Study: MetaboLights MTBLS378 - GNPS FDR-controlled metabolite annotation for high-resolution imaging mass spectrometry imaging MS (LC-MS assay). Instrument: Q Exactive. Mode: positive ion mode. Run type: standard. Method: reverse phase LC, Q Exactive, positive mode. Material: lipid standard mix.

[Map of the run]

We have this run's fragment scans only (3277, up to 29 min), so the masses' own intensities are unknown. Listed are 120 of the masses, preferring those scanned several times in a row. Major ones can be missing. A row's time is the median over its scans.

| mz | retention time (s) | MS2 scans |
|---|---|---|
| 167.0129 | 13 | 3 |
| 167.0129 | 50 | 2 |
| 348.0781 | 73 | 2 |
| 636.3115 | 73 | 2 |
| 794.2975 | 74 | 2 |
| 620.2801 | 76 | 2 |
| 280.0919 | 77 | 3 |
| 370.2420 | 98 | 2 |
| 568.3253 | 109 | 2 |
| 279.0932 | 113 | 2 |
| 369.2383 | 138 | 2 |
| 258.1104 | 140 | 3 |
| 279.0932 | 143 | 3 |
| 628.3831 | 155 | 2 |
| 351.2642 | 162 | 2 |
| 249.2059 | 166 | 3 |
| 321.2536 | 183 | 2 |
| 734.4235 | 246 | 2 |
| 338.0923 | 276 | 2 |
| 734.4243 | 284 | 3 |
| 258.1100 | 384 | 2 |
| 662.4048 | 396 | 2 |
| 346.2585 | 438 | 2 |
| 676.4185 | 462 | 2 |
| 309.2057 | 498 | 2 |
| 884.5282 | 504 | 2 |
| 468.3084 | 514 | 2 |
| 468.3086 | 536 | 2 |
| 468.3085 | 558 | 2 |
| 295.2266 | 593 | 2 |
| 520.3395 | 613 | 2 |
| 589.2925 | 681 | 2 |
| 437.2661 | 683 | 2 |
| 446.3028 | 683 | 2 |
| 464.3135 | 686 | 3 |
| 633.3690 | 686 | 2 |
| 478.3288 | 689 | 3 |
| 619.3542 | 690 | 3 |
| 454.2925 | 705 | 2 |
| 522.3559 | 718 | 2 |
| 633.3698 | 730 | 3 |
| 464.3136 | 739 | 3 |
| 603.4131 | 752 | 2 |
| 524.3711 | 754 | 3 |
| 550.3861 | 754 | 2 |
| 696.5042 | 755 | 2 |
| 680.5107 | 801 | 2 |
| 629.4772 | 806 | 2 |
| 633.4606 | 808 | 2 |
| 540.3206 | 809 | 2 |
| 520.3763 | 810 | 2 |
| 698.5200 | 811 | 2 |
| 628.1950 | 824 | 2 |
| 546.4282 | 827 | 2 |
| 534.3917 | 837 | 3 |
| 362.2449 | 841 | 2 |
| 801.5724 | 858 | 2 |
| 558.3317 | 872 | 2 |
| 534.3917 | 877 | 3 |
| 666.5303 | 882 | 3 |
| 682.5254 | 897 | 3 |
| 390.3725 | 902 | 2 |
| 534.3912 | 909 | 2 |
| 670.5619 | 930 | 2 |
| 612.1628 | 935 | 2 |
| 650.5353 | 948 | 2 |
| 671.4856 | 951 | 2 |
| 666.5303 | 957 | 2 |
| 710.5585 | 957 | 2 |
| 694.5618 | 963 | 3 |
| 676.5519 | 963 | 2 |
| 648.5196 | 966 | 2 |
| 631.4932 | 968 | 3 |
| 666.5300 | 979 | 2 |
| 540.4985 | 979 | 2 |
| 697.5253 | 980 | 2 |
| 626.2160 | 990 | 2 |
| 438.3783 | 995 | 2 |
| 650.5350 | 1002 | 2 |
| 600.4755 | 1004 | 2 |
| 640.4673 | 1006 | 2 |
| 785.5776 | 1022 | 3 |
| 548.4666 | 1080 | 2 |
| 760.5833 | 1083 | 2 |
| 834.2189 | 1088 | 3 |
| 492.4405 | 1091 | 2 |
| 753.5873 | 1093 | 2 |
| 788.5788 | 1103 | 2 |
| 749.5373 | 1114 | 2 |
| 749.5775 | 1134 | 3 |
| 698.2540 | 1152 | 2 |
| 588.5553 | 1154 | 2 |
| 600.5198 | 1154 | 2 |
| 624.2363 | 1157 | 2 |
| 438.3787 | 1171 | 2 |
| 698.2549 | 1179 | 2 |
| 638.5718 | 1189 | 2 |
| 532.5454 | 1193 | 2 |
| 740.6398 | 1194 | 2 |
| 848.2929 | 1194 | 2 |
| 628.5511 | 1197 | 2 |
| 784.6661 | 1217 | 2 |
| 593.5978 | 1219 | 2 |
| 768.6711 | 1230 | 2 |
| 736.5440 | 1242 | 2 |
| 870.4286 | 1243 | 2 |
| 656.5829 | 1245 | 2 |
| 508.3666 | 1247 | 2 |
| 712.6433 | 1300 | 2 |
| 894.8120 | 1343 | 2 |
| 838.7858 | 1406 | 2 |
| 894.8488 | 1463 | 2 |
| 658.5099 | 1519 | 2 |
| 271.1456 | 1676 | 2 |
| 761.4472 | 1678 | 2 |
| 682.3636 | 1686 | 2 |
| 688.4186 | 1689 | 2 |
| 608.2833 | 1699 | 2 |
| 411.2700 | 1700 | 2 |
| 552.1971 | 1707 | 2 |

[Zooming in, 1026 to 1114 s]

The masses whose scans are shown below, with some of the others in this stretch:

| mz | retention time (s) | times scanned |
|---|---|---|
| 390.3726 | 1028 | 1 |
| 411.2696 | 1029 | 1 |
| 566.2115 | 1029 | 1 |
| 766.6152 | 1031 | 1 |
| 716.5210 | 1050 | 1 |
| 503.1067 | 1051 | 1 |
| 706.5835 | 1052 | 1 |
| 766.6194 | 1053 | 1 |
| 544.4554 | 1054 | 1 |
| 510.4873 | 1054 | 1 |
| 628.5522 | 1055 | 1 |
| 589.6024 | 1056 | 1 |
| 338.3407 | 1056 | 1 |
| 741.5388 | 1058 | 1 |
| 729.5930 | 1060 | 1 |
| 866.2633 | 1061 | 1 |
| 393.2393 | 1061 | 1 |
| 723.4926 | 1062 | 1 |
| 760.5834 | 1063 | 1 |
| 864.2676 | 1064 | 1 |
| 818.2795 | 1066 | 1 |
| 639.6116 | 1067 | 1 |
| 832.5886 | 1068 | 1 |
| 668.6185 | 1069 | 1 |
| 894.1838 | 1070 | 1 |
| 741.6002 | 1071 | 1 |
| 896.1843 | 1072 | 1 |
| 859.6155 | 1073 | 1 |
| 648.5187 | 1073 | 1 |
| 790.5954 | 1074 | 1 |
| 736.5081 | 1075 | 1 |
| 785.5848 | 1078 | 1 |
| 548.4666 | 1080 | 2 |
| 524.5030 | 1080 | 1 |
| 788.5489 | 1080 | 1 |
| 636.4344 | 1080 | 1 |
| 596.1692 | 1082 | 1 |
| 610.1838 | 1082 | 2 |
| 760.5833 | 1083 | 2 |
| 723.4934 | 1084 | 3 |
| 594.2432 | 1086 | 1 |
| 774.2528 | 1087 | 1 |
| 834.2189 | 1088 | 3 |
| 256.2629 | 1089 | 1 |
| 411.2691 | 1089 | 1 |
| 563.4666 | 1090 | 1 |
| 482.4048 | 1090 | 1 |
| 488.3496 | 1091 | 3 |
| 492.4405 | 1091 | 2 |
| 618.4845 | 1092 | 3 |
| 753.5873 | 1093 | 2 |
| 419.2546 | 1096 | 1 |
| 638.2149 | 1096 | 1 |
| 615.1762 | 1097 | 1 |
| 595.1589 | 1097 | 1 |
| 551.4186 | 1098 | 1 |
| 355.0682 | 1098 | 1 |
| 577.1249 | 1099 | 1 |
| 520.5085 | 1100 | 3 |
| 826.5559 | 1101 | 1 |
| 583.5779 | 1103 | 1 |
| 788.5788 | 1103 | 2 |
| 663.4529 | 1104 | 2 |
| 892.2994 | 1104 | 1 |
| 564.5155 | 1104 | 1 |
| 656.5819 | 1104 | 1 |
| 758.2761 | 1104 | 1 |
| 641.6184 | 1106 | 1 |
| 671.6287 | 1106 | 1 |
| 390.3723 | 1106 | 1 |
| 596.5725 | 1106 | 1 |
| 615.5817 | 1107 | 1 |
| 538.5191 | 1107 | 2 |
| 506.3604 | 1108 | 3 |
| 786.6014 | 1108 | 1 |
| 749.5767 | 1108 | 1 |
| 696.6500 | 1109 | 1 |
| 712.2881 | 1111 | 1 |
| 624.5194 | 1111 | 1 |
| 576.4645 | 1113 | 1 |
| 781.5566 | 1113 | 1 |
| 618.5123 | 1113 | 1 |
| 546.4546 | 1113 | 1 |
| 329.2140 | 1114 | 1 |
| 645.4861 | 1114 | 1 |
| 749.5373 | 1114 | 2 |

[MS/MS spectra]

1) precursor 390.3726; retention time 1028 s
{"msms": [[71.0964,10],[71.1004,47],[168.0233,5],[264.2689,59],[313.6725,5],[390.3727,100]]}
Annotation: Tentative composition C26H48NO+. May be an in-source fragment.
Peaks:
- m/z 390.3727 precursor
- m/z 264.2689 C18H34N+

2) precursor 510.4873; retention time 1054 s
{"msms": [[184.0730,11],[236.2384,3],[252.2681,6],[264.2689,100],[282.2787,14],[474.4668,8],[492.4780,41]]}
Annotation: Level 3: Cer 18:1;O2/14:0 | C32H63NO3 | [M+H]+.
Peaks:
- m/z 492.4780 C32H62NO2+
- m/z 474.4668 C32H60NO+
- m/z 264.2689 C18H34N+

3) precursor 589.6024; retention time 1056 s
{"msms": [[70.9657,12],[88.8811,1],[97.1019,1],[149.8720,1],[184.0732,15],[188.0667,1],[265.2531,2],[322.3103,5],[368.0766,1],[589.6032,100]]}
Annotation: Low-mass fragments fit 97.1019 C7H13+.

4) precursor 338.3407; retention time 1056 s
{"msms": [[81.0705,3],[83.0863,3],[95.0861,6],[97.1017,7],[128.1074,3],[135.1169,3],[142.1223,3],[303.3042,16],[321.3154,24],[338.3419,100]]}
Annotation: Likely formula C22H43NO ([M+H]+, ion C22H44NO+). Likely class: Fatty Acyls.
Peaks:
- m/z 338.3419 precursor
- m/z 321.3154 C22H41O+
- m/z 142.1223 C8H16NO+
- m/z 135.1169 C10H15+
- m/z 128.1074 C7H14NO+
- m/z 97.1017 C7H13+
- m/z 95.0861 C7H11+
- m/z 83.0863 C6H11+
- m/z 81.0705 C6H9+

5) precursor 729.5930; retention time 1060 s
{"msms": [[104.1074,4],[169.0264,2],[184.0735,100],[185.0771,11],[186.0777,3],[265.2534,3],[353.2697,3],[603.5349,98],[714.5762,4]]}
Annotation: Level 3: SM 36:2;O2 | C41H81N2O6P | [M+H]+.
Peaks:
- m/z 104.1074 C5H14NO+

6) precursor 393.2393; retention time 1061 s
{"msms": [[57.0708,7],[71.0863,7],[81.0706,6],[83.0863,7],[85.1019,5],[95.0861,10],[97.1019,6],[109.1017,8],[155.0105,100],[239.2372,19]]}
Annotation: Tentative composition C19H38O6P+. Likely class: Glycerophospholipids.
Candidates for C19H37O6P [M+H]+, with the chance of each:
- CPA(16:0/0:0), CCCCCCCCCCCCCCCC(=O)OCC1COP(=O)(O)O1 (27%)
- none of these (73%)
Peaks:
- m/z 239.2372 C16H31O+
- m/z 155.0105 C3H8O5P+
- m/z 109.1017 C8H13+
- m/z 97.1019 C7H13+
- m/z 95.0861 C7H11+
- m/z 85.1019 C6H13+
- m/z 83.0863 C6H11+
- m/z 81.0706 C6H9+
- m/z 71.0863 C5H11+
- m/z 57.0708 C4H9+

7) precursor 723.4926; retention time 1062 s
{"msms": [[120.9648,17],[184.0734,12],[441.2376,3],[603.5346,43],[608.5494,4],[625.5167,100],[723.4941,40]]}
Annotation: Likely formula C39H73O8P ([M+Na]+, ion C39H73NaO8P+). Likely class: Glycerophospholipids.
Peaks:
- m/z 723.4941 precursor
- m/z 625.5167 C39H70NaO4+
- m/z 603.5346 C37H72NaO4+

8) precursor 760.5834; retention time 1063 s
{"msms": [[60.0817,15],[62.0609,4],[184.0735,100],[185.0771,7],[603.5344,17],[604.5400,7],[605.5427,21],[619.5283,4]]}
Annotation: Lipid: PC 34:1 (C42H82NO8P, [M+H]+).
Peaks:
- m/z 603.5344 C39H71O4+
- m/z 62.0609 C2H8NO+
- m/z 60.0817 C3H10N+

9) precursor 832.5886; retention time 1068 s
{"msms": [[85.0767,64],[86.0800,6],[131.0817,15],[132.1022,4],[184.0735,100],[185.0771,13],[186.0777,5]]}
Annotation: phosphatidylcholine; PC 40:7; C48H82NO8P; [M+H]+.

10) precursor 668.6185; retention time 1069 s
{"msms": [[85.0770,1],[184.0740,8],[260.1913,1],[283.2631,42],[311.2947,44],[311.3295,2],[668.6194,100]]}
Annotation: Likely formula C41H82NO5 ([M]+, ion C41H82NO5+).
Candidates for C41H82NO5 [M]+, with the chance of each:
- CCCCCCCCCCCCCCCCCC(=O)OCC[N+](C)(CCO)CCOC(=O)CCCCCCCCCCCCCCC (in silico) (20%)
- none of these (80%)
Peaks:
- m/z 668.6194 precursor
- m/z 311.2947 C20H39O2+
- m/z 283.2631 C18H35O2+

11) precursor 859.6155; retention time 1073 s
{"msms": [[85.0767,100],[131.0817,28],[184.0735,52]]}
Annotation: Tentative composition C46H88N2O10P+.
Peaks:
- m/z 131.0817 C5H11N2O2+
- m/z 85.0767 C4H9N2+

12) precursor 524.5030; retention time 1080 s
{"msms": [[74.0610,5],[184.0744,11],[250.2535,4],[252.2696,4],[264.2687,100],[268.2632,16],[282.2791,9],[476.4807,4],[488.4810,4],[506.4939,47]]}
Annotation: Fragments are those of a ceramide. Mass fits Cer 18:1;O2/15:0, C33H65NO3, as [M+H]+. Double-bond positions are not determined.
Peaks:
- m/z 506.4939 C33H64NO2+
- m/z 282.2791 C18H36NO+
- m/z 268.2632 C17H34NO+
- m/z 264.2687 C18H34N+
- m/z 74.0610 C3H8NO+

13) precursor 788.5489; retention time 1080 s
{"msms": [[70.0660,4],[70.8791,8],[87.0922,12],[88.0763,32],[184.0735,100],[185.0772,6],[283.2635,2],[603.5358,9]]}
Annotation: Low-mass fragments fit 88.0763 C4H10NO+, 87.0922 C4H11N2+.

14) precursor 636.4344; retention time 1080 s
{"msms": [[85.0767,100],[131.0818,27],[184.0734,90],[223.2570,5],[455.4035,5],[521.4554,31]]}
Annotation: Low-mass fragments fit 131.0818 C5H11N2O2+, 85.0767 C4H9N2+.

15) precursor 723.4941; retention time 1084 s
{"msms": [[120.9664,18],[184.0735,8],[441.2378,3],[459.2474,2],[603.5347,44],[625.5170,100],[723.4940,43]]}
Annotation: Likely formula C39H73O8P ([M+Na]+, ion C39H73NaO8P+). Likely class: Glycerophospholipids.
Peaks:
- m/z 723.4940 precursor
- m/z 625.5170 C39H70NaO4+
- m/z 603.5347 C37H72NaO4+

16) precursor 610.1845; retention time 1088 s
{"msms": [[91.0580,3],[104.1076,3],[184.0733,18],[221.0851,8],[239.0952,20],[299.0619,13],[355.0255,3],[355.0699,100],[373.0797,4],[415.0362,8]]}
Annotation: Reads as siloxane background ion.

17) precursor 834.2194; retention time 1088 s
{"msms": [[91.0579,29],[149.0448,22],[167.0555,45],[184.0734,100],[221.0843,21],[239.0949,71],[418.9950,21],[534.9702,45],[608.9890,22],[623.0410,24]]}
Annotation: Low-mass fragments fit 149.0448 C5H9O5+.

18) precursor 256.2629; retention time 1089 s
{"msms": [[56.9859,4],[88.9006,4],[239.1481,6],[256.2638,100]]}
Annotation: Tentative composition C16H34NO+.

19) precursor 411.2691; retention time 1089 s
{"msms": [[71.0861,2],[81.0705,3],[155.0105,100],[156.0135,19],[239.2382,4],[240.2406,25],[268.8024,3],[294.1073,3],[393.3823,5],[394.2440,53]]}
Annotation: Mass differences fit NH3 to 394.2440.

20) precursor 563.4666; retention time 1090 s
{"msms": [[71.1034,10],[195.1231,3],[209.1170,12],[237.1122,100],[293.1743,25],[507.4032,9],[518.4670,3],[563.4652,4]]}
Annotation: Tentative composition C35H63O5+.
Peaks:
- m/z 563.4652 precursor
- m/z 237.1122 C13H17O4+
- m/z 209.1170 C12H17O3+

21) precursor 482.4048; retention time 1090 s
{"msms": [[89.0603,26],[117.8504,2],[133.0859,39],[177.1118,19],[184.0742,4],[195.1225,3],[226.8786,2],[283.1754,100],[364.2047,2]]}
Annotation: Likely formula C25H52O7 ([M+NH4]+, ion C25H56NO7+).
Candidates for C25H52O7 [M+NH4]+, with the chance of each:
- CCCCCCCCCCCCCOCCOCCOCCOCCOCCOCCO (15%)
- CCCCCCCCCCCC(C)OCCOCCOCCOCCOCCOCCO (in silico) (8%)
- none of these (77%)
Peaks:
- m/z 283.1754 C12H27O7+

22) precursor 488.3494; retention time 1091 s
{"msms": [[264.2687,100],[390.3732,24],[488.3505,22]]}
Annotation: Likely the lipid CerP 26:1;O2 (C26H52NO6P, [M+H-H2O]+).
Peaks:
- m/z 488.3505 precursor
- m/z 390.3732 C26H48NO+
- m/z 264.2687 C18H34N+

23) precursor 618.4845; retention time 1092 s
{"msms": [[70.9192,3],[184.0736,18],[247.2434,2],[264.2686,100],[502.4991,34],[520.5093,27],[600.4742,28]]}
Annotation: Likely the lipid CerP 34:1;O2 (C34H68NO6P, [M+H]+).
Peaks:
- m/z 520.5093 C34H66NO2+
- m/z 264.2686 C18H34N+

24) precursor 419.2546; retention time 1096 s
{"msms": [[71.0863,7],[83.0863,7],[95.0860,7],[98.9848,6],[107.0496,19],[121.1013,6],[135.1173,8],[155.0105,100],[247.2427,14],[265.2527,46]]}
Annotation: Tentative composition C21H40O6P+. Likely class: Glycerophospholipids.
Peaks:
- m/z 265.2527 C18H33O+
- m/z 247.2427 C18H31+
- m/z 155.0105 C3H8O5P+
- m/z 135.1173 C10H15+
- m/z 121.1013 C9H13+
- m/z 107.0496 C7H7O+
- m/z 98.9848 H4O4P+
- m/z 95.0860 C7H11+
- m/z 83.0863 C6H11+
- m/z 71.0863 C5H11+

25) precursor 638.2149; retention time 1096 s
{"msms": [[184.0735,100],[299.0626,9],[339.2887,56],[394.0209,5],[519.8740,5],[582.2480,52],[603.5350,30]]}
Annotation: Candidate ion formulas, none certain: C30H37N3NaO9S+ 0.19.

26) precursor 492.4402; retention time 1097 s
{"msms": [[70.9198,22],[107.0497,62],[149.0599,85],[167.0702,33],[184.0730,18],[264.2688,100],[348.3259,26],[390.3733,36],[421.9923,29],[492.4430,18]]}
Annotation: Tentative composition C31H58NO3+. This scan alone may not settle the call.
Peaks:
- m/z 492.4430 precursor
- m/z 390.3733 C26H48NO+
- m/z 348.3259 C23H42NO+
- m/z 264.2688 C18H34N+
- m/z 167.0702 C9H11O3+
- m/z 149.0599 C9H9O2+
- m/z 107.0497 C7H7O+

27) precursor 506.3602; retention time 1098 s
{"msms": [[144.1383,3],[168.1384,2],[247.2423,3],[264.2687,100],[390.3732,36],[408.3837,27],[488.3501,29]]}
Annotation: Likely the lipid CerP 26:1;O2 (C26H52NO6P, [M+H]+).
Peaks:
- m/z 488.3501 C26H51NO5P+
- m/z 408.3837 C26H50NO2+
- m/z 264.2687 C18H34N+

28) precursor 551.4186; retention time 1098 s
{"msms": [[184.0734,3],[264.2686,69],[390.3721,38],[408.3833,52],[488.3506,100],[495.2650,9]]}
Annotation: Tentative composition C28H60N2O6P+.
Candidates for C28H56NO6P [M+NH4]+, with the chance of each:
- CCCCCCCCCCCCCC=CC(O)C(COP(=O)(O)OCC)NC(=O)CCCCCCC (in silico) (9%)
- none of these (91%)
Peaks:
- m/z 488.3506 C26H51NO5P+
- m/z 408.3833 C26H50NO2+
- m/z 264.2686 C18H34N+

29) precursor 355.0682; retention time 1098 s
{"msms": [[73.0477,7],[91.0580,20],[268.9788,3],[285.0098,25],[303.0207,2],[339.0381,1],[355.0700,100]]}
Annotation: Reads as siloxane background ion.

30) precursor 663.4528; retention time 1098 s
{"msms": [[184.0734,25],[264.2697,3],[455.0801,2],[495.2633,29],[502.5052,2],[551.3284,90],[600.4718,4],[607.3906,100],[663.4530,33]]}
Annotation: [M+H]+ of C42H63O4P, probably Tris(2,4-di-tert-butylphenyl)phosphate, CC(C)(C)c1ccc(OP(=O)(Oc2ccc(C(C)(C)C)cc2C(C)(C)C)Oc2ccc(C(C)(C)C)cc2C(C)(C)C)c(C(C)(C)C)c1. Likely class: Organic phosphoric acids and derivatives.
Candidates for C42H63O4P [M+H]+, with the chance of each:
- Tris(2,4-di-tert-butylphenyl)phosphate, CC(C)(C)c1ccc(OP(=O)(Oc2ccc(C(C)(C)C)cc2C(C)(C)C)Oc2ccc(C(C)(C)C)cc2C(C)(C)C)c(C(C)(C)C)c1 (76%)
- none of these (24%)
Peaks:
- m/z 663.4530 precursor
- m/z 607.3906 C38H56O4P+
- m/z 551.3284 C34H48O4P+

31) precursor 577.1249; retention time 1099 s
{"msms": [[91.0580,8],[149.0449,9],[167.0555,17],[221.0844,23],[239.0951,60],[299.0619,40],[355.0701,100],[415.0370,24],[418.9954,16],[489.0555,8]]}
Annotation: Reads as siloxane background ion.

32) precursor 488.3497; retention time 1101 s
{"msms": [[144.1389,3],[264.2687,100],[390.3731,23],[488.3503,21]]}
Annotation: Likely the lipid CerP 26:1;O2 (C26H52NO6P, [M+H-H2O]+).
Peaks:
- m/z 488.3503 precursor
- m/z 390.3731 C26H48NO+
- m/z 264.2687 C18H34N+

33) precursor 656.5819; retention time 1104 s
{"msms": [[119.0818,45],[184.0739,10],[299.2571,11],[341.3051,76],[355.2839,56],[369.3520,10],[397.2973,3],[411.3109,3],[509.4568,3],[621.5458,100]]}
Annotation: Tentative composition C39H78NO6+.
Peaks:
- m/z 621.5458 C39H73O5+
- m/z 355.2839 C21H39O4+
- m/z 341.3051 C21H41O3+

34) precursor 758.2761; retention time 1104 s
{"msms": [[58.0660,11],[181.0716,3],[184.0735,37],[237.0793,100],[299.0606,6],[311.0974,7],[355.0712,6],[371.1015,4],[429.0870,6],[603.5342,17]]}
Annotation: Candidate ion formulas, none certain: C36H44N3O15+ 0.11.

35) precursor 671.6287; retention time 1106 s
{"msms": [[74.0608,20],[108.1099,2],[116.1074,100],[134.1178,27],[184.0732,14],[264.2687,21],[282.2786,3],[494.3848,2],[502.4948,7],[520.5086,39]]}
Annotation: Candidate ion formulas, none certain: C40H83N2O5+ 0.22. Low-mass fragments fit 134.1178 C6H16NO2+, 116.1074 C6H14NO+, 74.0608 C3H8NO+.

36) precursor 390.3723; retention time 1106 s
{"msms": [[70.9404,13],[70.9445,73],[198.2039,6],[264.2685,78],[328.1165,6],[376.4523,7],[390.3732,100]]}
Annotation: Tentative composition C26H48NO+. This ion alone may not settle the call.

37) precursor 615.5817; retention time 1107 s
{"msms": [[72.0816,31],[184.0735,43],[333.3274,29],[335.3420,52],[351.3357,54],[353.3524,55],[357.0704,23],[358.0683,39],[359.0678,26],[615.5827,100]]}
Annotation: Unknown.

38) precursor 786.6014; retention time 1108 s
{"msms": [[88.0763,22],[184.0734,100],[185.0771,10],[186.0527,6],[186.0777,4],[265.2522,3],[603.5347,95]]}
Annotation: phosphatidylcholine; PC 36:2; C44H84NO8P; [M+H]+. Only the total of carbons and double bonds is known.
Peaks:
- m/z 603.5347 C39H71O4+
- m/z 186.0527 C4H13NO5P+
- m/z 88.0763 C4H10NO+

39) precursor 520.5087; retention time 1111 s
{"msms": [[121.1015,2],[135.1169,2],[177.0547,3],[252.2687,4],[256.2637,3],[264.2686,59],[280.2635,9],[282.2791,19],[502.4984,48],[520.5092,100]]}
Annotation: Composition C34H66NO2+; not identified further. Likely class: Sphingolipids.
Peaks:
- m/z 520.5092 precursor
- m/z 502.4984 C34H64NO+
- m/z 282.2791 C18H36NO+
- m/z 280.2635 C18H34NO+
- m/z 264.2686 C18H34N+
- m/z 256.2637 C16H34NO+
- m/z 252.2687 C17H34N+

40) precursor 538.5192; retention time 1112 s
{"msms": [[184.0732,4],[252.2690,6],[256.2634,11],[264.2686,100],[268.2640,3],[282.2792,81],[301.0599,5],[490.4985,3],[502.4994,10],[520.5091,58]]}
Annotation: [M+H]+ of Cer 18:1;O2/16:0, C34H67NO3 (rule-based lipid annotation).
Peaks:
- m/z 520.5091 C34H66NO2+
- m/z 502.4994 C34H64NO+
- m/z 282.2792 C18H36NO+
- m/z 264.2686 C18H34N+
- m/z 256.2634 C16H34NO+
- m/z 252.2690 C17H34N+

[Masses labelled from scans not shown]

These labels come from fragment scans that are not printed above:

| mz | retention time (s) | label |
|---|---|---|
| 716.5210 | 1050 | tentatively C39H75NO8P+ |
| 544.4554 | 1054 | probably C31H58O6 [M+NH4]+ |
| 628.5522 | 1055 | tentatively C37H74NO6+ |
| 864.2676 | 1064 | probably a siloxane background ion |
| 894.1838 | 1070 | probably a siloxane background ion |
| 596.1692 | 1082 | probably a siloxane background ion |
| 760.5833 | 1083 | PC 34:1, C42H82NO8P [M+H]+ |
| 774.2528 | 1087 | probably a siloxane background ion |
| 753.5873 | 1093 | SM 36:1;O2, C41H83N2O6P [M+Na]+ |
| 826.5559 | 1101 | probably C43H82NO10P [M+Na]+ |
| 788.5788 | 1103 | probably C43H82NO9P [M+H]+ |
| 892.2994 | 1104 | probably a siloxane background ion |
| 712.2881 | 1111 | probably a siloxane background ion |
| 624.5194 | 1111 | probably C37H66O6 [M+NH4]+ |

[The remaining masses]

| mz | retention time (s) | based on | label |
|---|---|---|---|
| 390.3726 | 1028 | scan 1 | tentatively C26H48NO+ |
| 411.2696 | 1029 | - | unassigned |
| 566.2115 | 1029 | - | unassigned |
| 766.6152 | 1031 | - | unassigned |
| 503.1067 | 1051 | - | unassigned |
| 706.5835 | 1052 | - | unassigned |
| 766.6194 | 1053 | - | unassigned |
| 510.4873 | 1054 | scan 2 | Cer 18:1;O2/14:0, C32H63NO3 [M+H]+ |
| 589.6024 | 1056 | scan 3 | unassigned |
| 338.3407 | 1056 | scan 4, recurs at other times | probably C22H43NO [M+H]+ (perhaps background, or a peak's tail) |
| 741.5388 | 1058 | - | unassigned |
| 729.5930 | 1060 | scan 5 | SM 36:2;O2, C41H81N2O6P [M+H]+ |
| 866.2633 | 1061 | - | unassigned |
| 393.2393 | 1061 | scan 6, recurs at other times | tentatively C19H38O6P+ (perhaps background, or a peak's tail) |
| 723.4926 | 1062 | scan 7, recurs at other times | probably C39H73O8P [M+Na]+ (perhaps background, or a peak's tail) |
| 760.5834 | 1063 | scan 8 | PC 34:1, C42H82NO8P [M+H]+ |
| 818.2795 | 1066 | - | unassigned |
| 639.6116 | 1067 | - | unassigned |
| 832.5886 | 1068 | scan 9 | PC 40:7, C48H82NO8P [M+H]+ |
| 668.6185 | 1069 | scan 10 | probably C41H82NO5 [M]+ |
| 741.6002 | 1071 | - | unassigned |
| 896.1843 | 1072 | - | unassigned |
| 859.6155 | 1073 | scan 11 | tentatively C46H88N2O10P+ |
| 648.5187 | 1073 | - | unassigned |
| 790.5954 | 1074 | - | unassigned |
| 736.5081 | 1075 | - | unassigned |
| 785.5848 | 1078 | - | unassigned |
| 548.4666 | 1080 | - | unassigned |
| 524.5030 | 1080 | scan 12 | Cer 18:1;O2/15:0, C33H65NO3 [M+H]+ |
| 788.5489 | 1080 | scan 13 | unassigned |
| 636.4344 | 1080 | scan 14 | unassigned |
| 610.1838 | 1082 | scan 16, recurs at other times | probably a siloxane background ion (perhaps background, or a peak's tail) |
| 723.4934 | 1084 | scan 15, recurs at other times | probably C39H73O8P [M+Na]+ (perhaps background, or a peak's tail) |
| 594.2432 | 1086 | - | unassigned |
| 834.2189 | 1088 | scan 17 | unassigned |
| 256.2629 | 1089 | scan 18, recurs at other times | tentatively C16H34NO+ (perhaps background, or a peak's tail) |
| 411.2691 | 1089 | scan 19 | unassigned |
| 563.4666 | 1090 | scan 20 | tentatively C35H63O5+ |
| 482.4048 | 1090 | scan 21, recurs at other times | probably C25H52O7 [M+NH4]+ (perhaps background, or a peak's tail) |
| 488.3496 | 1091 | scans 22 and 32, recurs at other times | likely CerP 26:1;O2, C26H52NO6P [M+H-H2O]+, often an added standard (perhaps background, or a peak's tail) |
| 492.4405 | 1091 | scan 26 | tentatively C31H58NO3+ |
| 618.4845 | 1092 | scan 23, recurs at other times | likely CerP 34:1;O2, C34H68NO6P [M+H]+ (perhaps background, or a peak's tail) |
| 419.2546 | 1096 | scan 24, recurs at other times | tentatively C21H40O6P+ (perhaps background, or a peak's tail) |
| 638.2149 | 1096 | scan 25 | unassigned |
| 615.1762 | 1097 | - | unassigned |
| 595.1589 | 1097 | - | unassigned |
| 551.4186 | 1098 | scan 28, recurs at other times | tentatively C28H60N2O6P+ (perhaps background, or a peak's tail) |
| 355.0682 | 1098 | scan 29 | probably a siloxane background ion |
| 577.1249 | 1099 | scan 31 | probably a siloxane background ion |
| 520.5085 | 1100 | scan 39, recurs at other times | C34H66NO2+ (perhaps background, or a peak's tail) |
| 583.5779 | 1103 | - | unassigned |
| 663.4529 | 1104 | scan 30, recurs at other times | likely Tris(2,4-di-tert-butylphenyl)phosphate, C42H63O4P [M+H]+, usually a lab contaminant (perhaps background, or a peak's tail) |
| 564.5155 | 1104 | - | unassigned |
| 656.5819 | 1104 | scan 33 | tentatively C39H78NO6+ |
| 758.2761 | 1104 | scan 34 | unassigned |
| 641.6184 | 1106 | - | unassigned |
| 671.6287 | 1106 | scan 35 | unassigned |
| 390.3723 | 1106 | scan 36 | tentatively C26H48NO+ |
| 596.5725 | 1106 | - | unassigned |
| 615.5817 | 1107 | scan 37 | unassigned |
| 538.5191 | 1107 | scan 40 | Cer 18:1;O2/16:0, C34H67NO3 [M+H]+ |
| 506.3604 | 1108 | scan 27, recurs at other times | likely CerP 26:1;O2, C26H52NO6P [M+H]+, often an added standard (perhaps background, or a peak's tail) |
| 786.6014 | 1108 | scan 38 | PC 36:2, C44H84NO8P [M+H]+ |
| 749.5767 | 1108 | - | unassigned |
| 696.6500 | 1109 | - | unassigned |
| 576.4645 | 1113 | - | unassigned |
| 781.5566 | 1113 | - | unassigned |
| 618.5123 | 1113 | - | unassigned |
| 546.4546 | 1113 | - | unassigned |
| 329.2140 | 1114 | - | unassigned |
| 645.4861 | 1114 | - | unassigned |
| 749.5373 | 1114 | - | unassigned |